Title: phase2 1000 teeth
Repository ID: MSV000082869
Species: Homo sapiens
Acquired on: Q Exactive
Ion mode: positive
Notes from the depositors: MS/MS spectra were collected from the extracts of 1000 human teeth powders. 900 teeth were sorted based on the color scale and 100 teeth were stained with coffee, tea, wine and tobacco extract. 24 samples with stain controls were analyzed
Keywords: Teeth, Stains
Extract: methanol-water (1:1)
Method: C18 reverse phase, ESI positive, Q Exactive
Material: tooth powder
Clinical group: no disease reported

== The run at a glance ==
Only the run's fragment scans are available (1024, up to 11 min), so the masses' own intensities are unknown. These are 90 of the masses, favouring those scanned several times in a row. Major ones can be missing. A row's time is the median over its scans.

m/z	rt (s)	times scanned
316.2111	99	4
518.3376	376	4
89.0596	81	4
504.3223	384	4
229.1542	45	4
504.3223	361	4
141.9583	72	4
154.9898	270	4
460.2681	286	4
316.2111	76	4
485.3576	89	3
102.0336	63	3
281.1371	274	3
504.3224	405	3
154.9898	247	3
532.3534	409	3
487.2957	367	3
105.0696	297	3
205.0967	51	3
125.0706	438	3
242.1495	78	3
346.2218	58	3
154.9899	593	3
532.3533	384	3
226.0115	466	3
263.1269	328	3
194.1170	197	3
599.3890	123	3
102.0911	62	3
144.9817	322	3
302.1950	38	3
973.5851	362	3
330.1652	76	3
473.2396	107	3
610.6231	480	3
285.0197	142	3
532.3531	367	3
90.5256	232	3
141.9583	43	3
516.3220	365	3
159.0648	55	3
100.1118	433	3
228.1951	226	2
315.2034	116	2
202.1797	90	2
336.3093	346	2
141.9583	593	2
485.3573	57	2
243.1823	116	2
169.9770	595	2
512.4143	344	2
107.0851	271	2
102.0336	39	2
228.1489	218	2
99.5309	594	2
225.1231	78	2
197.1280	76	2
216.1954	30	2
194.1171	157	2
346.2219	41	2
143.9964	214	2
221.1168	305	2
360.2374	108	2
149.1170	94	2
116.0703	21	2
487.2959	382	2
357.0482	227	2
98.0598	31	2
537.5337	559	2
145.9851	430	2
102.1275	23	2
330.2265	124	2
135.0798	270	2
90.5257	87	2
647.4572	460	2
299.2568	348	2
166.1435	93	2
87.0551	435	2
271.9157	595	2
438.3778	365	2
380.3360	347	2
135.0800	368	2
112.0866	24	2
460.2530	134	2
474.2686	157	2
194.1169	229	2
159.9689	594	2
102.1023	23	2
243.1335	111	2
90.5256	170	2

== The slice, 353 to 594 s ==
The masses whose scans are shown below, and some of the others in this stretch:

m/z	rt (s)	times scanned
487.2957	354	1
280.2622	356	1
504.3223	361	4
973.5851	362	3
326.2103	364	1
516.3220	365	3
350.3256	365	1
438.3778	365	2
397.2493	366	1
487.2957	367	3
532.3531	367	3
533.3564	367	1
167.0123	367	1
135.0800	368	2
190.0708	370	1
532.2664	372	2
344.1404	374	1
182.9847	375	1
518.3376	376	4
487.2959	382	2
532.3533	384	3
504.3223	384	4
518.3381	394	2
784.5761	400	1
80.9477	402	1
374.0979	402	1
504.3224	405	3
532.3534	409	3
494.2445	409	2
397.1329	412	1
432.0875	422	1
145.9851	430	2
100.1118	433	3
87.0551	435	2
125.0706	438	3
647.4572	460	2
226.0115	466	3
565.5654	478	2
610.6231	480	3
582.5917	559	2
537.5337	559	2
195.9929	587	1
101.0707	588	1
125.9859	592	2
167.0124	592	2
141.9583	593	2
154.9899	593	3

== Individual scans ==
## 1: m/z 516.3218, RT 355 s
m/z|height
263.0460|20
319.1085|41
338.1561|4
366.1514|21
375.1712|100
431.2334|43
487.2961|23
Ion formula probably C32H42N3O3+. A better scan would help confirm this.
Peak formulas, by exact mass: 319.1085 = C19H15N2O3+; 375.1712 = C23H23N2O3+; 431.2334 = C27H31N2O3+ (C5H11N lost); 487.2961 = C31H39N2O3+ (CH3N lost)

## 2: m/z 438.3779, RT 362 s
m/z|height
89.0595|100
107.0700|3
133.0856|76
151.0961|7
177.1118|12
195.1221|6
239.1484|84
Ion C23H52NO6+, likely [M+NH4]+ of C23H48O6; structure open. Likely class: Organooxygen compounds.
Candidates for C23H48O6 [M+NH4]+, with the chance of each: 2-[2-[2-[2-(2-tridecoxyethoxy)ethoxy]ethoxy]ethoxy]ethanol, CCCCCCCCCCCCCOCCOCCOCCOCCOCCO (0.20); CCCCCCCCCCCC(C)OCCOCCOCCOCCOCCO (in silico) (0.11); other (0.69)
Peak formulas, by exact mass: 151.0961 = C6H15O4+; 195.1221 = C8H19O5+; 239.1484 = C10H23O6+

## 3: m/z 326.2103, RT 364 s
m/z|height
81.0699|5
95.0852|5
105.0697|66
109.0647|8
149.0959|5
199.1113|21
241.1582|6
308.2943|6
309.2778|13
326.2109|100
Ion formula probably C21H28NO2+.
Peak formulas, by exact mass: 81.0699 = C6H9+; 95.0852 = C7H11+; 105.0697 = C8H9+; 109.0647 = C7H9O+; 149.0959 = C10H13O+; 199.1113 = C14H15O+; 241.1582 = C17H21O+ (C4H7NO lost); 326.2109 = C21H28NO2+ (precursor)

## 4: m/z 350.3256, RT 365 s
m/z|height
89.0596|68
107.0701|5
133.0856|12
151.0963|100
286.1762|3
[M+NH4]+ of C19H40O4; a weak lead is 2-[2-(2-tridecoxyethoxy)ethoxy]ethanol, CCCCCCCCCCCCCOCCOCCOCCO or something close to it. Likely class: Organooxygen compounds.
Peak formulas, by exact mass: 107.0701 = C4H11O3+; 151.0963 = C6H15O4+

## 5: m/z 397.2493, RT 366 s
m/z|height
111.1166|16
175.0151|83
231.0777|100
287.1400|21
Ion formula probably C24H38KO2+. This ion alone may not settle the call.
Peak formulas, by exact mass: 111.1166 = C8H15+; 175.0151 = C8H8KO2+; 231.0777 = C12H16KO2+; 287.1400 = C16H24KO2+

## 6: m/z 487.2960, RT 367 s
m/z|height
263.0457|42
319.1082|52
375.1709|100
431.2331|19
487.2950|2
Tentatively CC(C)(C)c1cc2c(c(C(C)(C)C)c1)OP(=O)(O)Oc1c(cc(C(C)(C)C)cc1C(C)(C)C)C2 (C29H43O4P, [M+H]+).
Candidates for C29H43O4P [M+H]+, with the chance of each: CC(C)(C)c1cc2c(c(C(C)(C)C)c1)OP(=O)(O)Oc1c(cc(C(C)(C)C)cc1C(C)(C)C)C2 (0.54); CC(C)(C)c1ccc2c(C(C)(C)C)c1Cc1c(C(C)(C)C)ccc(c1C(C)(C)C)OP(=O)(O)O2 (0.04); COP1(=O)Oc2c(cc(C(C)(C)C)cc2C(C)(C)C)-c2cc(C(C)(C)C)cc(C(C)(C)C)c2O1 (0.04); CC(C)(C)c1cc2c(c(C(C)(C)C)c1)Cc1c(cc(C(C)(C)C)cc1C(C)(C)C)OP(=O)(O)O2 (0.04); other (0.34)
Peak formulas, by exact mass: 263.0457 = C13H12O4P+; 319.1082 = C17H20O4P+; 375.1709 = C21H28O4P+; 431.2331 = C25H36O4P+ (C4H8 lost); 487.2950 = C29H44O4P+ (precursor)

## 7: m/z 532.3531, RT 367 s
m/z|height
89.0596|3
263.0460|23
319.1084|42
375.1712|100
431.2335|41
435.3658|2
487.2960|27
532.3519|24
Ion formula probably C24H54NO9S+. A better scan would help confirm this.

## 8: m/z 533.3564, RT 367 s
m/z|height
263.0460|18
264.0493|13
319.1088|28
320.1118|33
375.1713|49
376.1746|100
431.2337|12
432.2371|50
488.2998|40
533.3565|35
Neutral losses: C2H7N to 488.2998. No formula scored well. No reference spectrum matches.

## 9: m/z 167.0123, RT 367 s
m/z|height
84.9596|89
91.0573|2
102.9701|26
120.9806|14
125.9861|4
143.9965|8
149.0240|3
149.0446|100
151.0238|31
Reads as calcium adduct ion (CaC5H7N2O2+).

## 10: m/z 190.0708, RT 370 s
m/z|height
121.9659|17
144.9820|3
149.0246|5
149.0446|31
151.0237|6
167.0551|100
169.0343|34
Reads as siloxane background ion.

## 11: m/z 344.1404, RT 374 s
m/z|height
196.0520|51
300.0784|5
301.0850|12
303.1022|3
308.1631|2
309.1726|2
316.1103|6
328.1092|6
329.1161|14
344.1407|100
Neutral losses: C2H4 to 316.1103. Ranked ion formulas (unconfirmed): C20H23ClNO2+, score 0.54; C19H23NO3P+, score 0.13. The first would be C20H22ClNO2 as [M+H]+. Under C20H23ClNO2+: fragments: 328.1092 C19H19ClNO2+, 316.1103 C18H19ClNO2+, 308.1631 C20H22NO2+, 300.0784 C17H15ClNO2+, 196.0520 C10H11ClNO+. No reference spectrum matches.

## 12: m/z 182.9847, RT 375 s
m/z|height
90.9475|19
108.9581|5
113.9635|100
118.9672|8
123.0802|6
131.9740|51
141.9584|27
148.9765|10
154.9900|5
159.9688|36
Reads as inorganic or metal-containing ion.

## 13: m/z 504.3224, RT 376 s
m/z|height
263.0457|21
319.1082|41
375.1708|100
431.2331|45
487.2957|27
Tentatively CC(C)(C)c1cc2c(c(C(C)(C)C)c1)OP(=O)(O)Oc1c(cc(C(C)(C)C)cc1C(C)(C)C)C2 (C29H43O4P, [M+NH4]+).
Candidates for C29H43O4P [M+NH4]+, with the chance of each: CC(C)(C)c1cc2c(c(C(C)(C)C)c1)OP(=O)(O)Oc1c(cc(C(C)(C)C)cc1C(C)(C)C)C2 (0.63); other (0.37)
Peak formulas, by exact mass: 263.0457 = C13H12O4P+; 319.1082 = C17H20O4P+; 375.1708 = C21H28O4P+; 431.2331 = C25H36O4P+ (C4H11N lost); 487.2957 = C29H44O4P+ (NH3 lost)

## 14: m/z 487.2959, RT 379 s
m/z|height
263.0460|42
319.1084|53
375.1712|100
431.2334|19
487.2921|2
Appears at about the same time as scan 13, and together they fit one molecule, C29H43O4P, as [M+NH4]+ there and [M+H]+ here. Tentatively CC(C)(C)c1cc2c(c(C(C)(C)C)c1)OP(=O)(O)Oc1c(cc(C(C)(C)C)cc1C(C)(C)C)C2 (C29H43O4P, [M+H]+). Likely class: Organic phosphoric acids and derivatives.
Candidates for C29H43O4P [M+H]+, with the chance of each: CC(C)(C)c1cc2c(c(C(C)(C)C)c1)OP(=O)(O)Oc1c(cc(C(C)(C)C)cc1C(C)(C)C)C2 (0.54); CC(C)(C)c1ccc2c(C(C)(C)C)c1Cc1c(C(C)(C)C)ccc(c1C(C)(C)C)OP(=O)(O)O2 (0.04); COP1(=O)Oc2c(cc(C(C)(C)C)cc2C(C)(C)C)-c2cc(C(C)(C)C)cc(C(C)(C)C)c2O1 (0.04); CC(C)(C)c1cc2c(c(C(C)(C)C)c1)Cc1c(cc(C(C)(C)C)cc1C(C)(C)C)OP(=O)(O)O2 (0.04); other (0.34)
Peak formulas, by exact mass: 263.0460 = C13H12O4P+; 319.1084 = C17H20O4P+; 375.1712 = C21H28O4P+; 431.2334 = C25H36O4P+ (C4H8 lost); 487.2921 = C29H44O4P+ (precursor)

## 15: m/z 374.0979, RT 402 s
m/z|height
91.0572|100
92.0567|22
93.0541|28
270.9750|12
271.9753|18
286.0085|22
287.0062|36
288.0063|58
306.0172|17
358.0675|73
Ranked ion formulas (unconfirmed): C18H20N3O2S2+, score 0.61. The first would be C18H19N3O2S2 as [M+H]+. Under C18H20N3O2S2+: assigned ions: 358.0675 C17H16N3O2S2+, 286.0085 C13H8N3OS2+, 91.0572 C4H11S+. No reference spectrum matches.

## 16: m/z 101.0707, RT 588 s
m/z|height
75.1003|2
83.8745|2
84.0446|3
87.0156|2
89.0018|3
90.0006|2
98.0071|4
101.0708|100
Ion formula probably C4H9N2O+. A better scan would help confirm this.

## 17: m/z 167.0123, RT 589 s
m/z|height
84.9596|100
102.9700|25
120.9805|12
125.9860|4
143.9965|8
Reads as inorganic or metal-containing ion.

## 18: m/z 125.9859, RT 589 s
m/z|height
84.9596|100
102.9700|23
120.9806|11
Reads as calcium adduct ion (CaC3H4NO2+).

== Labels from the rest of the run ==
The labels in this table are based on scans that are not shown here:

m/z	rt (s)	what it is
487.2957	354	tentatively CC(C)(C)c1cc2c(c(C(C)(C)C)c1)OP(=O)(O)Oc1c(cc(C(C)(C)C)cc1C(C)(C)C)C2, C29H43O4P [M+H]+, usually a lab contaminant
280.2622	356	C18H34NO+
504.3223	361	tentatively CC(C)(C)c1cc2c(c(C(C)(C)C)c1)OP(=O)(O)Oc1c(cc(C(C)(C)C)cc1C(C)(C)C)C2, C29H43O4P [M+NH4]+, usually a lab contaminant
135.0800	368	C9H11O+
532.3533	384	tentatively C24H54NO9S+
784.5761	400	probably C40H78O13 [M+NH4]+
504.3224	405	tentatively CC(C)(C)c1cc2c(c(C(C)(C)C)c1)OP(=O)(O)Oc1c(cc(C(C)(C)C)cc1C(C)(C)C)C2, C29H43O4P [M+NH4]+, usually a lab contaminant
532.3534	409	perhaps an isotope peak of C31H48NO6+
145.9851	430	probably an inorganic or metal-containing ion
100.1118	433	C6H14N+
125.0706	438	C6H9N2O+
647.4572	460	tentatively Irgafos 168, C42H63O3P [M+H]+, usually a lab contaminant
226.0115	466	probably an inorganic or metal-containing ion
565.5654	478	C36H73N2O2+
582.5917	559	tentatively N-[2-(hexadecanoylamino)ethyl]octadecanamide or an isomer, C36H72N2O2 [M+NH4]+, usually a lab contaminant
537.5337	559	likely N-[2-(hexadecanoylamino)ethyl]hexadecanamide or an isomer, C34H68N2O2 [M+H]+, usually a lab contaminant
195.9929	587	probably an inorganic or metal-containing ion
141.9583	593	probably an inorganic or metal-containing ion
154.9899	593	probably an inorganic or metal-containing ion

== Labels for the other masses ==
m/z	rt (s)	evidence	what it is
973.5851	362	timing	probably [2M+H]+ of the molecule that gives 487.2957 (C29H43O4P), usually a lab contaminant
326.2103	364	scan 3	tentatively C21H28NO2+
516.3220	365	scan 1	tentatively C32H42N3O3+
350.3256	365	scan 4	tentatively 2-[2-(2-tridecoxyethoxy)ethoxy]ethanol or an isomer, C19H40O4 [M+NH4]+, usually a lab contaminant
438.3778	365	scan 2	probably C23H48O6 [M+NH4]+, in a PEG-type series, so probably a contaminant
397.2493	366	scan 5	tentatively C24H38KO2+
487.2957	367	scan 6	tentatively CC(C)(C)c1cc2c(c(C(C)(C)C)c1)OP(=O)(O)Oc1c(cc(C(C)(C)C)cc1C(C)(C)C)C2, C29H43O4P [M+H]+, usually a lab contaminant
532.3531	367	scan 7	tentatively C24H54NO9S+
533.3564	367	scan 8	unknown
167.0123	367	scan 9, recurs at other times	probably a calcium adduct ion (perhaps background, or a peak's tail)
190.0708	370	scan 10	probably a siloxane background ion
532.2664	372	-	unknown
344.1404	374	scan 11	unknown
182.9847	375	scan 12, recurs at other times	probably an inorganic or metal-containing ion (perhaps background, or a peak's tail)
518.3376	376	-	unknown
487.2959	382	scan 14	tentatively CC(C)(C)c1cc2c(c(C(C)(C)C)c1)OP(=O)(O)Oc1c(cc(C(C)(C)C)cc1C(C)(C)C)C2, C29H43O4P [M+H]+, usually a lab contaminant
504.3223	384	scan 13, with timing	probably [M+NH4]+ of the molecule that gives 487.2959 (C29H43O4P), usually a lab contaminant
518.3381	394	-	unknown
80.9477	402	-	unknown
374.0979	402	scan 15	unknown
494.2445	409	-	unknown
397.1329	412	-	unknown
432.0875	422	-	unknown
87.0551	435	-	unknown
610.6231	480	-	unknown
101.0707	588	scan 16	tentatively C4H9N2O+
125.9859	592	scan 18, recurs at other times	probably a calcium adduct ion (perhaps background, or a peak's tail)
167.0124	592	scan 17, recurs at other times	probably an inorganic or metal-containing ion (perhaps background, or a peak's tail)

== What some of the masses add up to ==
- At 367 s, 2 masses probably come from one molecule, tentatively CC(C)(C)c1cc2c(c(C(C)(C)C)c1)OP(=O)(O)Oc1c(cc(C(C)(C)C)cc1C(C)(C)C)C2 (C29H43O4P), usually a lab contaminant: 487.2957 [M+H]+ and 973.5851 [2M+H]+.
- At 382 s, 2 masses probably come from one molecule, tentatively CC(C)(C)c1cc2c(c(C(C)(C)C)c1)OP(=O)(O)Oc1c(cc(C(C)(C)C)cc1C(C)(C)C)C2 (C29H43O4P), usually a lab contaminant: 487.2959 [M+H]+ and 504.3223 [M+NH4]+.